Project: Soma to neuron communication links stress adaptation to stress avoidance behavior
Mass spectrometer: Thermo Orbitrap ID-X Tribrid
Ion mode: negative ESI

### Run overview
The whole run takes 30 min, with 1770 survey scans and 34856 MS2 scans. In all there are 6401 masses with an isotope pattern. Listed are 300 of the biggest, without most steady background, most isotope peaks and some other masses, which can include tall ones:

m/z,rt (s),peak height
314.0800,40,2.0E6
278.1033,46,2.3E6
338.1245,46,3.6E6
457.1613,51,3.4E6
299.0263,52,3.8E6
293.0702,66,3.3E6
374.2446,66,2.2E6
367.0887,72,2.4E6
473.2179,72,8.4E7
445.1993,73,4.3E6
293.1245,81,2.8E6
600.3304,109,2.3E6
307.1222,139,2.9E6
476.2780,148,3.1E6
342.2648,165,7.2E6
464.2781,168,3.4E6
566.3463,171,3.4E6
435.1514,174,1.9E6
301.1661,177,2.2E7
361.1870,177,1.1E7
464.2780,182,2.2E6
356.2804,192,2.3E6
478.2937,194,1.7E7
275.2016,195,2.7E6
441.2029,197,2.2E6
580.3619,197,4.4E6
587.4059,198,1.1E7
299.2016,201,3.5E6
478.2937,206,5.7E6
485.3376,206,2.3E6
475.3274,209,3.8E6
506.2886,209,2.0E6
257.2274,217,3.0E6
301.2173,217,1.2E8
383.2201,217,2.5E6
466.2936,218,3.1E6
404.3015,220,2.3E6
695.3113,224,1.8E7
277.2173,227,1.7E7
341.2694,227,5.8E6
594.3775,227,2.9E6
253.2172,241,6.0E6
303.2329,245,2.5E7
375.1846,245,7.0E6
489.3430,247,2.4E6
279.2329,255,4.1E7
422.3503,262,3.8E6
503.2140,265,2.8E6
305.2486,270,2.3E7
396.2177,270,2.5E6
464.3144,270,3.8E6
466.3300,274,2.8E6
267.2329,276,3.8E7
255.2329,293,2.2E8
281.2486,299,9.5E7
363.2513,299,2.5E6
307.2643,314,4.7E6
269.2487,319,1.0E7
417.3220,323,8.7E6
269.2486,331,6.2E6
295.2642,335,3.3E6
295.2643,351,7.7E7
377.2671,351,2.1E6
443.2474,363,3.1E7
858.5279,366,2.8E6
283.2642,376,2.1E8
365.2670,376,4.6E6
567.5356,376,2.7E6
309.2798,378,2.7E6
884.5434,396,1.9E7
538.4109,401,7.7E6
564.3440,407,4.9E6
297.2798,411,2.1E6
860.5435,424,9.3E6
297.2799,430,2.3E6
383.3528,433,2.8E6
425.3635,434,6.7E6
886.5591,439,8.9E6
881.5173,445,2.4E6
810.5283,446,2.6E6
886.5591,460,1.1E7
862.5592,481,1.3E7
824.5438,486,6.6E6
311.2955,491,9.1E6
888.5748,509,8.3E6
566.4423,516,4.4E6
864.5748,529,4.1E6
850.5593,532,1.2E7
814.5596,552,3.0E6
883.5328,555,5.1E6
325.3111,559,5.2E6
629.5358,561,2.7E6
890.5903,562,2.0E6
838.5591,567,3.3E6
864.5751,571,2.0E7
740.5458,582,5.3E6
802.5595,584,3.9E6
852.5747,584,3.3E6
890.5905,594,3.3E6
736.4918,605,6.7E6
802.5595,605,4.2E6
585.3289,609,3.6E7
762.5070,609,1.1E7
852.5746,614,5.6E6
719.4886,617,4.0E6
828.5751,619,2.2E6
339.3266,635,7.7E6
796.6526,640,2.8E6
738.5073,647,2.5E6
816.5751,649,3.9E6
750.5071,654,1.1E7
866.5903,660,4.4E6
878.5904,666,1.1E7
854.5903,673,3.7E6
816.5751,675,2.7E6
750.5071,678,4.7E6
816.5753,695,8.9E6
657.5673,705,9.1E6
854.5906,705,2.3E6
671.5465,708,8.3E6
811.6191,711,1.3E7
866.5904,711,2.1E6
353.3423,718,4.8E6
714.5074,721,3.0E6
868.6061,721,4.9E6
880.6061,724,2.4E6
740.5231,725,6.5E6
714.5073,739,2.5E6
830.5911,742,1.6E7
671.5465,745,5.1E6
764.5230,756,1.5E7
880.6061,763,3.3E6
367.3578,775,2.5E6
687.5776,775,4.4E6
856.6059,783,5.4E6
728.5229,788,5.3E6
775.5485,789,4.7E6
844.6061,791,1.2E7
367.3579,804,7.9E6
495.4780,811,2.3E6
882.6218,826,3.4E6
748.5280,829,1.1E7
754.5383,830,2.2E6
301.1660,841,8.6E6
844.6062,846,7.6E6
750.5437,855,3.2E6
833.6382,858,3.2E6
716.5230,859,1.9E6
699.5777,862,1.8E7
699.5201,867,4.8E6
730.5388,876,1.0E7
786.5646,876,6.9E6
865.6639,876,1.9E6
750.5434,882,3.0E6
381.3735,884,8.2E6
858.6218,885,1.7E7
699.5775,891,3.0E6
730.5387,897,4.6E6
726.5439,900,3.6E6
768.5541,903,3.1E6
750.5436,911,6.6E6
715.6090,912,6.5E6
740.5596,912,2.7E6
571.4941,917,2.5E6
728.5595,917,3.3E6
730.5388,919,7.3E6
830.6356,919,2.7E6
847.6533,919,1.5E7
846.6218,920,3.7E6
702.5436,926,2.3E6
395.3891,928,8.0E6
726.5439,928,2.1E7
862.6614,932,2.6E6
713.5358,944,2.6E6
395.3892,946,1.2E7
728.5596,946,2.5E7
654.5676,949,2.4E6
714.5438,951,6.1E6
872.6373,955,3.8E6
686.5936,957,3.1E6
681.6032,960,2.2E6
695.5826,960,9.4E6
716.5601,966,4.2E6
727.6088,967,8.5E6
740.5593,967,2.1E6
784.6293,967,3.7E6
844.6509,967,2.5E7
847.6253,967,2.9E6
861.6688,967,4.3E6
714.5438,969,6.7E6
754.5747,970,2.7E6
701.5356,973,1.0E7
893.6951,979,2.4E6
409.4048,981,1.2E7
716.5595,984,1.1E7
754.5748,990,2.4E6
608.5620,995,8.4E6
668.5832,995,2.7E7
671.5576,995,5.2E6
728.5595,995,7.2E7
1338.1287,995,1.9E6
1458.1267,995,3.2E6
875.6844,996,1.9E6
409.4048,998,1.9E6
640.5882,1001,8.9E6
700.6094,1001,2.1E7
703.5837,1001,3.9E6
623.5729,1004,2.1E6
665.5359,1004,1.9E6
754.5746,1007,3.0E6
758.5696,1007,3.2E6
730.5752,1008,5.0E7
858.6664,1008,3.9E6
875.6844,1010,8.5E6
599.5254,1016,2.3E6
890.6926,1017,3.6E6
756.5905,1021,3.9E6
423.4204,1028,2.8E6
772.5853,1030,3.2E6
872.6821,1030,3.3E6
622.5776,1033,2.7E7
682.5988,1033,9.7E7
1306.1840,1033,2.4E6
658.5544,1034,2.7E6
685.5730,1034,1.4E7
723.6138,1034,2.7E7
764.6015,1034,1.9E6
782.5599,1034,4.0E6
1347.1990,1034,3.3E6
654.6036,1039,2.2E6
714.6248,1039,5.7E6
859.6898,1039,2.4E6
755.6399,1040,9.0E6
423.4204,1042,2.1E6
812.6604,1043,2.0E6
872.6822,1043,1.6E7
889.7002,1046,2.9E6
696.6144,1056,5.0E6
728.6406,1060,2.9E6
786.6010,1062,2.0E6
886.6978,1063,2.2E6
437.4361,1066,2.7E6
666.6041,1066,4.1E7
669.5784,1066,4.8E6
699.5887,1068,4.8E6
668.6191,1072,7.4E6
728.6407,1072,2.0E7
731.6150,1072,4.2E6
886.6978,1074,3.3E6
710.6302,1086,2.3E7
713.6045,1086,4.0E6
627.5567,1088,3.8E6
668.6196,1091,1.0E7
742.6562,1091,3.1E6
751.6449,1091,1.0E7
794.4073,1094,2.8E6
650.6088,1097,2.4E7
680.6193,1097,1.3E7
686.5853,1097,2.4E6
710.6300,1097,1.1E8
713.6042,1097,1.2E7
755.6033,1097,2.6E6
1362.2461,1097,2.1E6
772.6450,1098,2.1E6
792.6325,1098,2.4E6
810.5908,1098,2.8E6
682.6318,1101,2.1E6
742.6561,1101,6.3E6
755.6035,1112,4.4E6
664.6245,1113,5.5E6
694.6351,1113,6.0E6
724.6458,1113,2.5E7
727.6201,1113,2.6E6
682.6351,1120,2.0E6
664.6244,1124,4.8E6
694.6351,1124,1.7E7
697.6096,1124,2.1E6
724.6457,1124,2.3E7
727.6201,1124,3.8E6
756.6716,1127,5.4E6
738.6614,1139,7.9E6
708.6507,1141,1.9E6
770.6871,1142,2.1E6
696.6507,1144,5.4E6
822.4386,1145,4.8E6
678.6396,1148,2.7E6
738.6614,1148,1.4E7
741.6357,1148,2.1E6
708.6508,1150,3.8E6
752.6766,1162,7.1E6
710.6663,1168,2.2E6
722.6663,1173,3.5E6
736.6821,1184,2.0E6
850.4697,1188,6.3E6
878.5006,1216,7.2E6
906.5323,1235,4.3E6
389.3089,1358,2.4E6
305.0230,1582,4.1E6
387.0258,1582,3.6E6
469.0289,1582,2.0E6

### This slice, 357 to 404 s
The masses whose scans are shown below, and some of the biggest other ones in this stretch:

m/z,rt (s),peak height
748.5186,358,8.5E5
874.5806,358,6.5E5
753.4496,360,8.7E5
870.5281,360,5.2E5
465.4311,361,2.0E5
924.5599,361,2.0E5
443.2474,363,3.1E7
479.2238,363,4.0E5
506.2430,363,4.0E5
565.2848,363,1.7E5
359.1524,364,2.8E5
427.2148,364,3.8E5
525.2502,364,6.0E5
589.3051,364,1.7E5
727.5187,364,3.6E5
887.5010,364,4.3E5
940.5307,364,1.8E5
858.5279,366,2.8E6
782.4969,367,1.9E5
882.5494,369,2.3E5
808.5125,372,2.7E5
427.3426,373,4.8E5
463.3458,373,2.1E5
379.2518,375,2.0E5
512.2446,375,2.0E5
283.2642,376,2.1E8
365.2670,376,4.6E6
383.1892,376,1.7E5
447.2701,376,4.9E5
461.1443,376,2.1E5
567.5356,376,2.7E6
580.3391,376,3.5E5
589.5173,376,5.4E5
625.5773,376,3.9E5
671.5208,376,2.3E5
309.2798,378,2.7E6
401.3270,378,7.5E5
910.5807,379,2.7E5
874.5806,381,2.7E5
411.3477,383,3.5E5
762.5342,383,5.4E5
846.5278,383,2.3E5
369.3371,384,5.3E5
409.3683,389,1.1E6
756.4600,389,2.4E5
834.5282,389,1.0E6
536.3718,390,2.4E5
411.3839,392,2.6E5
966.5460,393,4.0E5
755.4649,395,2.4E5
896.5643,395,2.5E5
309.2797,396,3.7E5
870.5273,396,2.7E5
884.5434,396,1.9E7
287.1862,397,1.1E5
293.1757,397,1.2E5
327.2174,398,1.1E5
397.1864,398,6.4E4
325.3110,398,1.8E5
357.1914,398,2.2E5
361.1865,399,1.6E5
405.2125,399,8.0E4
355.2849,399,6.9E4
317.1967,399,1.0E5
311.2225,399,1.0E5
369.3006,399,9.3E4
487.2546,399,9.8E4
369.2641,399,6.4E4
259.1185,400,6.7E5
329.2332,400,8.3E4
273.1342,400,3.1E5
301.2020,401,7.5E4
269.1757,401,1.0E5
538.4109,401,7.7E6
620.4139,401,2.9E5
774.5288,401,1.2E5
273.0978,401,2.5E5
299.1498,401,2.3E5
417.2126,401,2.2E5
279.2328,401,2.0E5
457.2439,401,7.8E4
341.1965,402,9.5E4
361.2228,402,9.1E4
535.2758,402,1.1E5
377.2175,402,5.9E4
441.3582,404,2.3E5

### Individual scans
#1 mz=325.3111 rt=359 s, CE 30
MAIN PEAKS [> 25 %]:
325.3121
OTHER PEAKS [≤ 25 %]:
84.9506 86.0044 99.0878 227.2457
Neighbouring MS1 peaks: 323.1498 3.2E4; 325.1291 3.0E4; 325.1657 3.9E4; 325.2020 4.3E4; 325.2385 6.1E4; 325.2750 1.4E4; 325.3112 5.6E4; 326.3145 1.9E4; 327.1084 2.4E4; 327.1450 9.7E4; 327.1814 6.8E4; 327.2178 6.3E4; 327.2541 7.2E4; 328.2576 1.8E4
Best ion formula, uncertain: C21H41O2-. This scan alone may not settle the call. The spectrum may be mixed.

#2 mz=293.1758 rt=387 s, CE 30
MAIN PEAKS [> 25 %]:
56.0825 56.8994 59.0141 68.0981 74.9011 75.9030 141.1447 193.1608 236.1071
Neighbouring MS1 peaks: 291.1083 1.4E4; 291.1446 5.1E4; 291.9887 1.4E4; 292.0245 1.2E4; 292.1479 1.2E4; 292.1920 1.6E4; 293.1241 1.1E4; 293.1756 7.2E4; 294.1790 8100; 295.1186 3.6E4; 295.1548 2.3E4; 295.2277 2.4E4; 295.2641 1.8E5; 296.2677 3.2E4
Best ion formula, uncertain: C17H25O4-. Some main peaks are unassigned, so the spectrum may be mixed.

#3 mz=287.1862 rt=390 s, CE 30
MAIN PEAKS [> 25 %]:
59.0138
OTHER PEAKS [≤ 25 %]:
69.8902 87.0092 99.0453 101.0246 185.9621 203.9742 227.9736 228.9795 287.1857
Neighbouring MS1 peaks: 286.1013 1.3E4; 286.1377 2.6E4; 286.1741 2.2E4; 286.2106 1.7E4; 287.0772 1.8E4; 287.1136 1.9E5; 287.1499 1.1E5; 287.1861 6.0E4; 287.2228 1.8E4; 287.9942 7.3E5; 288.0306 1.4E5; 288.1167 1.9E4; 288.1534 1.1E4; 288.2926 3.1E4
Composition C15H27O5-; not identified further. Another ion of the same compound would help confirm this.
Fragment ions:
  287.1857: precursor
  99.0453: C5H7O2- (C10H20O3 lost)
  87.0092: C3H3O3-
  59.0138: C2H3O2-

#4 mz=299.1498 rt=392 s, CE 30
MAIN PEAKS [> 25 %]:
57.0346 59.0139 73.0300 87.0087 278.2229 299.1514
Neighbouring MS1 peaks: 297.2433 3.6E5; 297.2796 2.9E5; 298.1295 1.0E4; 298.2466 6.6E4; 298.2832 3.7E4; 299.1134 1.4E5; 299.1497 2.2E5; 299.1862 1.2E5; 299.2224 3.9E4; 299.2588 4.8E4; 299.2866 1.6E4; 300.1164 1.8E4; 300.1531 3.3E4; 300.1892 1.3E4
Composition C15H23O6-; not identified further.
Fragment ions:
  299.1514: precursor
  87.0087: C3H3O3-
  73.0300: C3H5O2-
  59.0139: C2H3O2-
  57.0346: C3H5O-

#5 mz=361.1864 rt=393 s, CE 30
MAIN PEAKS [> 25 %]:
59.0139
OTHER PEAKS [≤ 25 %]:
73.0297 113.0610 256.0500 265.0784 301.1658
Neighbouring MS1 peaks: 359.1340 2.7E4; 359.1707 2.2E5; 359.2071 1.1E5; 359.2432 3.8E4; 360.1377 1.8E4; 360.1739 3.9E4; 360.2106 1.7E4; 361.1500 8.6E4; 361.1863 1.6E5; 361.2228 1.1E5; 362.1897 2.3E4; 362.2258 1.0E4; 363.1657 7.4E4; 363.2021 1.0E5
Composition C17H29O8-; not identified further.
Fragment ions:
  301.1658: C15H25O6- (C2H4O2 lost)
  113.0610: C6H9O2-
  73.0297: C3H5O2-
  59.0139: C2H3O2-

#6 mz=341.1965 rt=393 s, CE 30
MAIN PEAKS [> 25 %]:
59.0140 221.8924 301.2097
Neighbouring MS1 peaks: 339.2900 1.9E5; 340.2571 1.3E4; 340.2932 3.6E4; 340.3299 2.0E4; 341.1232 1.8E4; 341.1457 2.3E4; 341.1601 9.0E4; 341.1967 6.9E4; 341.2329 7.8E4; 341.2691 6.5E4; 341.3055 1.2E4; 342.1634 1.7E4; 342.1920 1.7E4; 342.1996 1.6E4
Best ion formula, uncertain: C18H29O6-. The spectrum may be mixed.
Structure candidates for C17H28O4 [M+HCOO]-, most likely first:
  tanacetol B, C=C1CC(OC(C)=O)C=C(C)CCC(C(C)(C)O)CC1O 26%
  C=C1CCC=C(COC(C)=O)CCC(C(C)C)C(O)C1O 6%
  other 68%
Fragment ions:
  59.0140: C2H3O2-

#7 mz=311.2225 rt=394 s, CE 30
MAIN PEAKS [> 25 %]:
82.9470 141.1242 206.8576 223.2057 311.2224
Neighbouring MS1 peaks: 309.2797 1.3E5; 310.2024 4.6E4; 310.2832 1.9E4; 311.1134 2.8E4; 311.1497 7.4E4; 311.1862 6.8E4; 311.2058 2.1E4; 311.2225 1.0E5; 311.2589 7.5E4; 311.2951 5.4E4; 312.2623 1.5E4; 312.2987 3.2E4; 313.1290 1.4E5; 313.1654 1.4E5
Composition C18H31O4-; not identified further. Possibly formed in the source. The spectrum may be mixed.

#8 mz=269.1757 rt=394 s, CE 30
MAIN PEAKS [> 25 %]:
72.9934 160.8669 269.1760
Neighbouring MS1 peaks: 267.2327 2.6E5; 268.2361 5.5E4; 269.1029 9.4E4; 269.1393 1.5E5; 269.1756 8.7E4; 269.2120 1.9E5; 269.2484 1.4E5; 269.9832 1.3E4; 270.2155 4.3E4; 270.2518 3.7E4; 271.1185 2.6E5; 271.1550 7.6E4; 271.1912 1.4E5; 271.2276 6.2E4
Composition C15H25O4-; not identified further. This scan alone may not settle the call. The spectrum may be mixed.
Fragment ions:
  269.1760: precursor
  72.9934: C2HO3- (C13H24O lost)

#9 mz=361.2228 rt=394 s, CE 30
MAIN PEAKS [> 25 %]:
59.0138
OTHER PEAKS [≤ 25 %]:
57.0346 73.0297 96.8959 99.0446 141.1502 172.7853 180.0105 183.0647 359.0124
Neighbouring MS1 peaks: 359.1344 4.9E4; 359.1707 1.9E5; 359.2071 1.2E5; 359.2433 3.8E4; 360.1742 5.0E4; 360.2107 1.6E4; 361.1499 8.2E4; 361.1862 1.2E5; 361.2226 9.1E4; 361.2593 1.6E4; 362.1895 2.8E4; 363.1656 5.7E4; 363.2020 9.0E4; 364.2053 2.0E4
Best ion formula, uncertain: C18H33O7-. The spectrum may be mixed.
Fragment ions:
  99.0446: C5H7O2-
  73.0297: C3H5O2-
  59.0138: C2H3O2-
  57.0346: C3H5O-

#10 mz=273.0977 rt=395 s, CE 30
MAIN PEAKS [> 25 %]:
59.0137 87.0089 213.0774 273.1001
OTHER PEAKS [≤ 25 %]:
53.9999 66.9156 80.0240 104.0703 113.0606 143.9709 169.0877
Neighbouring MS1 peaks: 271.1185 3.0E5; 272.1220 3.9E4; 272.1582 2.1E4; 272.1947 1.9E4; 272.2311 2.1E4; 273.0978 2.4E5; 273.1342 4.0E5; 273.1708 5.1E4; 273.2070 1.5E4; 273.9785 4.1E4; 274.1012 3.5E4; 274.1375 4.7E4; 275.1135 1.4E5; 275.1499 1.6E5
Composition C12H17O7-; not identified further.
Fragment ions:
  273.1001: precursor
  213.0774: C10H13O5- (C2H4O2 lost)
  169.0877: C9H13O3- (C3H4O4 lost)
  143.9709: C4O6-•
  113.0606: C6H9O2- (C6H8O5 lost)
  87.0089: C3H3O3- (C9H14O4 lost)
  59.0137: C2H3O2-

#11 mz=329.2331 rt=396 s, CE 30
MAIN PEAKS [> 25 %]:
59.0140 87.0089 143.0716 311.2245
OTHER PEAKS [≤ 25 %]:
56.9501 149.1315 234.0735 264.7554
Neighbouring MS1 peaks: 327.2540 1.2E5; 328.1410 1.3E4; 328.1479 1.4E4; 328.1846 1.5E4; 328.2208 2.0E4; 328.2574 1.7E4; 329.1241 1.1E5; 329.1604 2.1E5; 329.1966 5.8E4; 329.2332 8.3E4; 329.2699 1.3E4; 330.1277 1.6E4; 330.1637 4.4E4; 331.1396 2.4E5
Best ion formula, uncertain: C18H33O5-. This scan alone may not settle the call. The spectrum may be mixed.
Fragment ions:
  143.0716: C7H11O3- (C11H22O2 lost)
  87.0089: C3H3O3-
  59.0140: C2H3O2-

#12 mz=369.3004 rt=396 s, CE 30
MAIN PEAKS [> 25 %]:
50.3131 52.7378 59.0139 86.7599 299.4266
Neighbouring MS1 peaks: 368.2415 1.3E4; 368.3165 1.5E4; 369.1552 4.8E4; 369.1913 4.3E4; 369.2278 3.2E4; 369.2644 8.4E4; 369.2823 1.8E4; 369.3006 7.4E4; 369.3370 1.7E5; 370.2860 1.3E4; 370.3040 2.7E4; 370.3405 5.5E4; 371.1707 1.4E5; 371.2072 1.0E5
Composition C22H41O4-; not identified further. This scan alone may not settle the call. The spectrum may be mixed.

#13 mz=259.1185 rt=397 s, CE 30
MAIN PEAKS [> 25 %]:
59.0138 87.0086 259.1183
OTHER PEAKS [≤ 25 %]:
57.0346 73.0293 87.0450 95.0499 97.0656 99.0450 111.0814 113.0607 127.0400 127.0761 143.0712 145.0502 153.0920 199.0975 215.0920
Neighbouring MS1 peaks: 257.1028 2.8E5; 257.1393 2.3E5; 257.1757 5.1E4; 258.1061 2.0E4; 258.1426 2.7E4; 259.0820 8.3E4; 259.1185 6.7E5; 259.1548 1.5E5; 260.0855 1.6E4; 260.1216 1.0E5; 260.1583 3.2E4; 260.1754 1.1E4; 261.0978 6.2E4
Composition C12H19O6-; not identified further.
Fragment ions:
  259.1183: precursor
  199.0975: C10H15O4- (C2H4O2 lost)
  153.0920: C9H13O2- (C3H6O4 lost)
  145.0502: C6H9O4- (C6H10O2 lost)
  143.0712: C7H11O3- (C5H8O3 lost)
  127.0761: C7H11O2- (C5H8O4 lost)
  127.0400: C6H7O3- (C6H12O3 lost)
  113.0607: C6H9O2- (C6H10O4 lost)
  111.0814: C7H11O- (C5H8O5 lost)
  99.0450: C5H7O2- (C7H12O4 lost)
  97.0656: C6H9O- (C6H10O5 lost)
  95.0499: C6H7O- (C6H12O5 lost)
  87.0450: C4H7O2- (C8H12O4 lost)
  87.0086: C3H3O3- (C9H16O3 lost)
  73.0293: C3H5O2- (C9H14O4 lost)
  59.0138: C2H3O2-
  57.0346: C3H5O-

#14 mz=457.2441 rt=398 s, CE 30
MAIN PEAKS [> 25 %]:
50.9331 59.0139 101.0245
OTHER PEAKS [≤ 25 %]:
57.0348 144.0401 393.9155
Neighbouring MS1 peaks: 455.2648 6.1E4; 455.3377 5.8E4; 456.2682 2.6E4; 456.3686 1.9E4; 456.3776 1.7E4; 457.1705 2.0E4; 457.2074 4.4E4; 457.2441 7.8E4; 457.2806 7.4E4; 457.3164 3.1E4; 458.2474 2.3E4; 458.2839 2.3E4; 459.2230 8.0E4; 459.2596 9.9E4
Best ion formula, uncertain: C23H37O9-. The spectrum may be mixed.
Fragment ions:
  101.0245: C4H5O3-
  59.0139: C2H3O2-
  57.0348: C3H5O-

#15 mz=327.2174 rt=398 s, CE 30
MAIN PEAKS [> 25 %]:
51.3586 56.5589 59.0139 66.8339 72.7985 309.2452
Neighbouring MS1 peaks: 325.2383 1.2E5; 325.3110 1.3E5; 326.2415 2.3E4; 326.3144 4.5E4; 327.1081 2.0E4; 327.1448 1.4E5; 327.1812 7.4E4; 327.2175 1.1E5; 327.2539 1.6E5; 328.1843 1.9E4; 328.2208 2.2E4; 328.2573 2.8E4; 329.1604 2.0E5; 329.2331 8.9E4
Composition C18H31O5-; not identified further. This scan alone may not settle the call. The spectrum may be mixed.

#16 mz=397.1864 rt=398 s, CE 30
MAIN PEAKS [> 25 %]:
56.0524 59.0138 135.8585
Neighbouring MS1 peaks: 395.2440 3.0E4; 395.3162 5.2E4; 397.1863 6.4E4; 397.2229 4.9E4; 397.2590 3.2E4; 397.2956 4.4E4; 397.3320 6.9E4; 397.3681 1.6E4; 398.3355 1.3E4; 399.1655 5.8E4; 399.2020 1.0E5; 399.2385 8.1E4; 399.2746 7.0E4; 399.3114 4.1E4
Best ion formula, uncertain: C20H29O8-. The spectrum may be mixed.

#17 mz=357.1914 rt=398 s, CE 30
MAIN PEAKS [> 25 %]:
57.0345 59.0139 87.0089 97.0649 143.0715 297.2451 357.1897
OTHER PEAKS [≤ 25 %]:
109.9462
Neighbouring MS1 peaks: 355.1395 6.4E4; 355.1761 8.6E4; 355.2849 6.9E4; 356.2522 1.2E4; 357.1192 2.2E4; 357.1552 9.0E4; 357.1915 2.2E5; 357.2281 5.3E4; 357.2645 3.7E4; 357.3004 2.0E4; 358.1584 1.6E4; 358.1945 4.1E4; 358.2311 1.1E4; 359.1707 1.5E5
Composition C18H29O7-; not identified further.
Fragment ions:
  357.1897: precursor
  143.0715: C7H11O3-
  87.0089: C3H3O3-
  59.0139: C2H3O2-
  57.0345: C3H5O-

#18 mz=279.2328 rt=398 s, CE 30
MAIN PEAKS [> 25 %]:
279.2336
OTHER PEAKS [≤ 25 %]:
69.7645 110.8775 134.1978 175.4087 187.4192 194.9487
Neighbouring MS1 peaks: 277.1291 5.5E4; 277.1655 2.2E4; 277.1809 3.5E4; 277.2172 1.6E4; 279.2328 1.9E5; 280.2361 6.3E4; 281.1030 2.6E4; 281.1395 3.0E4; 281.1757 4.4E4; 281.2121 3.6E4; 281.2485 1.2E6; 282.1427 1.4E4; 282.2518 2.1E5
Composition C18H31O2-; not identified further. Possibly formed in the source.

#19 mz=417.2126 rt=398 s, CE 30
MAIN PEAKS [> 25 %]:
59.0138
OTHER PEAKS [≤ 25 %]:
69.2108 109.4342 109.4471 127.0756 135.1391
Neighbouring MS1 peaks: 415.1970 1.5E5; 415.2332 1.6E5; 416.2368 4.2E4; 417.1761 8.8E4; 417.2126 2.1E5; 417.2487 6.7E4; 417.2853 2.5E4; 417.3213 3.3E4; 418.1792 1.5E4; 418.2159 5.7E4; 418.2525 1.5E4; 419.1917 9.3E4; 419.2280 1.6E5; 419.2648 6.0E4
Best ion formula, uncertain: C20H33O9-. The spectrum may be mixed.
Fragment ions:
  127.0756: C7H11O2-
  59.0138: C2H3O2-

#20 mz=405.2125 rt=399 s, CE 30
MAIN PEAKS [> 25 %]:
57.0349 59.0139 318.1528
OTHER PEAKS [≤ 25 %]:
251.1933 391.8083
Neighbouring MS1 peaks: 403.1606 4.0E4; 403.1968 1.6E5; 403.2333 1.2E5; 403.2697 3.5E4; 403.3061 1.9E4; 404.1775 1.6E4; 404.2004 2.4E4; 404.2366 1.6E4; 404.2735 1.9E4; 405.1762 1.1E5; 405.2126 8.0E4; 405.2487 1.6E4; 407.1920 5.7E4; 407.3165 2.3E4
Best ion formula, uncertain: C19H33O9-. The spectrum may be mixed.
Fragment ions:
  59.0139: C2H3O2-
  57.0349: C3H5O-

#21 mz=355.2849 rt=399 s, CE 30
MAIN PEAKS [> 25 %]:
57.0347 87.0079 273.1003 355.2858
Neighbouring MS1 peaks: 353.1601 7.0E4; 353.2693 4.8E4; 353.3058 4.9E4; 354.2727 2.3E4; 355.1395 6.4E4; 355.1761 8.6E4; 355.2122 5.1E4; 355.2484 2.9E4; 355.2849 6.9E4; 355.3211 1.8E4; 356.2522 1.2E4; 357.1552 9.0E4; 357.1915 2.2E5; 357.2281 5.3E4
Composition C21H39O4-; not identified further. This scan alone may not settle the call. The spectrum may be mixed.
Fragment ions:
  355.2858: precursor
  87.0079: C3H3O3-
  57.0347: C3H5O-

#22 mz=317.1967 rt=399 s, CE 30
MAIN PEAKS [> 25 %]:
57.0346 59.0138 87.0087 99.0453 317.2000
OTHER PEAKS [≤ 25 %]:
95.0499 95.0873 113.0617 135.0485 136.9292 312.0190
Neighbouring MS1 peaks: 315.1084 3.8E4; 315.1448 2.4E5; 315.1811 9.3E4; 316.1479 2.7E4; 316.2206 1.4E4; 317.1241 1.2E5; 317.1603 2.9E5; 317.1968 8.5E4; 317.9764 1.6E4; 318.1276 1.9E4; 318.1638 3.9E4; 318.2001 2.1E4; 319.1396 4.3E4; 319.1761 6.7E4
Composition C16H29O6-; not identified further.
Fragment ions:
  317.2000: precursor
  113.0617: C6H9O2-
  99.0453: C5H7O2-
  95.0873: C7H11-
  95.0499: C6H7O-
  87.0087: C3H3O3-
  59.0138: C2H3O2-
  57.0346: C3H5O-

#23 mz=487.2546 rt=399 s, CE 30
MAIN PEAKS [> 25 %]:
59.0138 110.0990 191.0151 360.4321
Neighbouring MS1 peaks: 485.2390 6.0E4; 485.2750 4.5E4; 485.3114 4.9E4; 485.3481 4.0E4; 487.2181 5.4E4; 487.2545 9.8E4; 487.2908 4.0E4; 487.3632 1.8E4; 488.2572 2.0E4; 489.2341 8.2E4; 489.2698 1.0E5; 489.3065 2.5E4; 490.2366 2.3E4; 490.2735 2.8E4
Composition C24H39O10-; not identified further. This scan alone may not settle the call. The spectrum may be mixed.

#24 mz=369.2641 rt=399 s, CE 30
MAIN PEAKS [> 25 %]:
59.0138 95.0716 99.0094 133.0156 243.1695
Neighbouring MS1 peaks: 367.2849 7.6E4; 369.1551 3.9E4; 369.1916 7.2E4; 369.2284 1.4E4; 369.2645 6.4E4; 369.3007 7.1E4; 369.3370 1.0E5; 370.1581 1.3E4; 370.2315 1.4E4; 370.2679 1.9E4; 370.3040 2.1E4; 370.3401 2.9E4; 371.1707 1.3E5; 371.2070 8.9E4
Best ion formula, uncertain: C21H37O5-. The spectrum may be mixed.
Fragment ions:
  99.0094: C4H3O3-
  59.0138: C2H3O2-

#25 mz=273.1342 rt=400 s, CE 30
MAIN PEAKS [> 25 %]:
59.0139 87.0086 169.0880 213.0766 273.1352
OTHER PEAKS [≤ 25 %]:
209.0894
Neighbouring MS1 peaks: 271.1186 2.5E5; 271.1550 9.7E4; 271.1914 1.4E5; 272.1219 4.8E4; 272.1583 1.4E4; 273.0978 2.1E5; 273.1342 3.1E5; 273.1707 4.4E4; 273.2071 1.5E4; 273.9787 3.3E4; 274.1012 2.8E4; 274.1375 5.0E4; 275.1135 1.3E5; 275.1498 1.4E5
Composition C13H21O6-; not identified further.
Fragment ions:
  273.1352: precursor
  213.0766: C10H13O5- (C3H8O lost)
  169.0880: C9H13O3- (C4H8O3 lost)
  87.0086: C3H3O3- (C10H18O3 lost)
  59.0139: C2H3O2-

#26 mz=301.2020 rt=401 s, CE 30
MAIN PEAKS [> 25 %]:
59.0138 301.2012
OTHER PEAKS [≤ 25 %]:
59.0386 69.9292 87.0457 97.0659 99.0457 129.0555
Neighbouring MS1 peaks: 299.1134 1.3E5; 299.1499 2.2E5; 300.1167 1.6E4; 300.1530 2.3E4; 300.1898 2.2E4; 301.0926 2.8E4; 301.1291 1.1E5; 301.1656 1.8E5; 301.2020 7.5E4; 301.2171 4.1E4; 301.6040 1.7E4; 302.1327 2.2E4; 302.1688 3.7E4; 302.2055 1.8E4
Best ion formula, uncertain: C16H29O5-. The spectrum may be mixed.
Fragment ions:
  301.2012: precursor
  129.0555: C6H9O3- (C10H20O2 lost)
  99.0457: C5H7O2-
  97.0659: C6H9O-
  87.0457: C4H7O2-
  59.0138: C2H3O2-

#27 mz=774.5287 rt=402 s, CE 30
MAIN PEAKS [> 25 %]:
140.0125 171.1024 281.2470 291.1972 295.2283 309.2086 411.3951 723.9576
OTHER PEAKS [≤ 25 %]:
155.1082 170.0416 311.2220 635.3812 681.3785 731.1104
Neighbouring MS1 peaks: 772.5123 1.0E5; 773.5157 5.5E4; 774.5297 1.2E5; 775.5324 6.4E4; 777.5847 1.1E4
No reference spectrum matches. Formula: undetermined.

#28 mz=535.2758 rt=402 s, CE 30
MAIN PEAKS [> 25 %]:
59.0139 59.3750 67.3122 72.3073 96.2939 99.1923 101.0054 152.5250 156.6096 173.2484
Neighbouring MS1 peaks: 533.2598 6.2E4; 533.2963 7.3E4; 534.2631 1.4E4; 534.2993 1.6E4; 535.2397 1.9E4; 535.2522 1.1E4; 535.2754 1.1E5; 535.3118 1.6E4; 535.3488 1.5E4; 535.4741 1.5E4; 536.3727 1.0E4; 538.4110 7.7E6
Best ion formula, uncertain: C25H43O12-. Another ion of the same compound would help confirm this. Some main peaks are unassigned, so the spectrum may be mixed.

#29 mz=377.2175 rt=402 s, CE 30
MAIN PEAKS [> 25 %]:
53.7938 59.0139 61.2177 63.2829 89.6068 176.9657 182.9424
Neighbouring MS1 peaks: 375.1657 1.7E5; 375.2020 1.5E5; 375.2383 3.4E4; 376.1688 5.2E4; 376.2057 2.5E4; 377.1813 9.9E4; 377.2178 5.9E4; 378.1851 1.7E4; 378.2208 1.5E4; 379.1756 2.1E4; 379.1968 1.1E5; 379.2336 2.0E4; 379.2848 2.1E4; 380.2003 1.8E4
Best ion formula, uncertain: C18H33O8-. Some main peaks are unassigned, so the spectrum may be mixed. The spectrum may be mixed.

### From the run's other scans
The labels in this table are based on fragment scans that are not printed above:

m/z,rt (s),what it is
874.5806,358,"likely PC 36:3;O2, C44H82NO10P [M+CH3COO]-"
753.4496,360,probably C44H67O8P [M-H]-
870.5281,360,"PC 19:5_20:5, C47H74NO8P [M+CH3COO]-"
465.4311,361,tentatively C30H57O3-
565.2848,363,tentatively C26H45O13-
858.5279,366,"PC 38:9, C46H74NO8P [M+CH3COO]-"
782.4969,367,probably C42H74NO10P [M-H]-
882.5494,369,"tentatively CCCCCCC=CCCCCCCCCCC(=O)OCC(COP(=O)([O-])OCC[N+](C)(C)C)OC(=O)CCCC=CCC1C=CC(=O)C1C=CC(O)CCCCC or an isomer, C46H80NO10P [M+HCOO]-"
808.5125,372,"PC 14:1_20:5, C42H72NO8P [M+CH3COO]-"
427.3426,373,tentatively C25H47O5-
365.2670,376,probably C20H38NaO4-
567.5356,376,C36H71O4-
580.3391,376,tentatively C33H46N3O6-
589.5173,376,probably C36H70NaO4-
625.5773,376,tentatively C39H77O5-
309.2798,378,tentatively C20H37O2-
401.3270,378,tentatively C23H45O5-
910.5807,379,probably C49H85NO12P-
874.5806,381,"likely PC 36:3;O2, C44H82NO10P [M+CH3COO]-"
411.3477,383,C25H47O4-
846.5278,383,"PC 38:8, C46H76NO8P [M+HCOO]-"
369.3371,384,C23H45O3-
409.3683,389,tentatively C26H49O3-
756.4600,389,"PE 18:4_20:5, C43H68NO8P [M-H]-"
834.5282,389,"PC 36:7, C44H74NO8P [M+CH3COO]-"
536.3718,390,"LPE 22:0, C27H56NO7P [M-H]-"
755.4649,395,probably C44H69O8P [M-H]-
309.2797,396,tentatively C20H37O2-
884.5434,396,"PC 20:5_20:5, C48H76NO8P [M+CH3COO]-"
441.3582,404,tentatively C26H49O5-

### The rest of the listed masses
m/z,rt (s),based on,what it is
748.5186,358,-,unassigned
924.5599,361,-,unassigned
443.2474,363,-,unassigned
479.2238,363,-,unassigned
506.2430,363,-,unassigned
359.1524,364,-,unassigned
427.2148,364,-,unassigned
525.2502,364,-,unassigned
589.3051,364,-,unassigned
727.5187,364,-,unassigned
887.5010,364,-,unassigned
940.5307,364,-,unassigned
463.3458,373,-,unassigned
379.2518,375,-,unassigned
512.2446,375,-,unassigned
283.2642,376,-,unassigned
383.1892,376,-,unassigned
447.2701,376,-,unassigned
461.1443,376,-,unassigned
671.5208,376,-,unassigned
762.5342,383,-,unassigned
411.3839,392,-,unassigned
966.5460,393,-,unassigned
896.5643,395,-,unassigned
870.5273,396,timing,probably [M+HCOO]- of the molecule that gives 884.5434 (PC 20:5_20:5)
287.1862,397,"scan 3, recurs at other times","probably C15H27O5- (perhaps background, or a peak's tail)"
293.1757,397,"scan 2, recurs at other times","tentatively C17H25O4- (the spectrum may be mixed) (perhaps background, or a peak's tail)"
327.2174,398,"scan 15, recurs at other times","probably C18H31O5- (the spectrum may be mixed) (perhaps background, or a peak's tail)"
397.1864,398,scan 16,tentatively C20H29O8- (the spectrum may be mixed)
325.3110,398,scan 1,tentatively C21H41O2- (the spectrum may be mixed)
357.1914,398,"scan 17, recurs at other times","C18H29O7- (perhaps background, or a peak's tail)"
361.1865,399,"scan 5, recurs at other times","C17H29O8- (perhaps background, or a peak's tail)"
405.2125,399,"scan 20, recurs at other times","tentatively C19H33O9- (the spectrum may be mixed) (perhaps background, or a peak's tail)"
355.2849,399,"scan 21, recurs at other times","probably C21H39O4- (the spectrum may be mixed) (perhaps background, or a peak's tail)"
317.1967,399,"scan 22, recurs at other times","C16H29O6- (perhaps background, or a peak's tail)"
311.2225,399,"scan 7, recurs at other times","probably C18H31O4- (the spectrum may be mixed) (perhaps background, or a peak's tail)"
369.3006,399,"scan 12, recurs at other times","probably C22H41O4- (the spectrum may be mixed) (perhaps background, or a peak's tail)"
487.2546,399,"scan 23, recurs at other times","probably C24H39O10- (the spectrum may be mixed) (perhaps background, or a peak's tail)"
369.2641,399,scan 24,tentatively C21H37O5- (the spectrum may be mixed)
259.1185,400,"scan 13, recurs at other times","C12H19O6- (perhaps background, or a peak's tail)"
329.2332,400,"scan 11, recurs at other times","tentatively C18H33O5- (the spectrum may be mixed) (perhaps background, or a peak's tail)"
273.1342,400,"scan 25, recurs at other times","C13H21O6- (perhaps background, or a peak's tail)"
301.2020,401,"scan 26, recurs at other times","tentatively C16H29O5- (the spectrum may be mixed) (perhaps background, or a peak's tail)"
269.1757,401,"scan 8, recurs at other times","probably C15H25O4- (the spectrum may be mixed) (perhaps background, or a peak's tail)"
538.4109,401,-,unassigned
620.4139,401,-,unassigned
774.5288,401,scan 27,unassigned
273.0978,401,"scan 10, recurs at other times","C12H17O7- (perhaps background, or a peak's tail)"
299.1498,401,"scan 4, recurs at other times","C15H23O6- (perhaps background, or a peak's tail)"
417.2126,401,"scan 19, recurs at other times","tentatively C20H33O9- (the spectrum may be mixed) (perhaps background, or a peak's tail)"
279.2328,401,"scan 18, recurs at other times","probably C18H31O2- (perhaps background, or a peak's tail)"
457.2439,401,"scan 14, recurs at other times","tentatively C23H37O9- (the spectrum may be mixed) (perhaps background, or a peak's tail)"
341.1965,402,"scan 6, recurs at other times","tentatively C18H29O6- (the spectrum may be mixed) (perhaps background, or a peak's tail)"
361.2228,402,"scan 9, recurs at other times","tentatively C18H33O7- (the spectrum may be mixed) (perhaps background, or a peak's tail)"
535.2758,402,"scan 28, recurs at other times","tentatively C25H43O12- (the spectrum may be mixed) (perhaps background, or a peak's tail)"
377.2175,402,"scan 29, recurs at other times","tentatively C18H33O8- (the spectrum may be mixed) (perhaps background, or a peak's tail)"

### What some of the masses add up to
- At 396 s, 2 masses probably come from one molecule, PC 20:5_20:5 (C48H76NO8P): 884.5434 [M+CH3COO]- and 870.5273 [M+HCOO]-.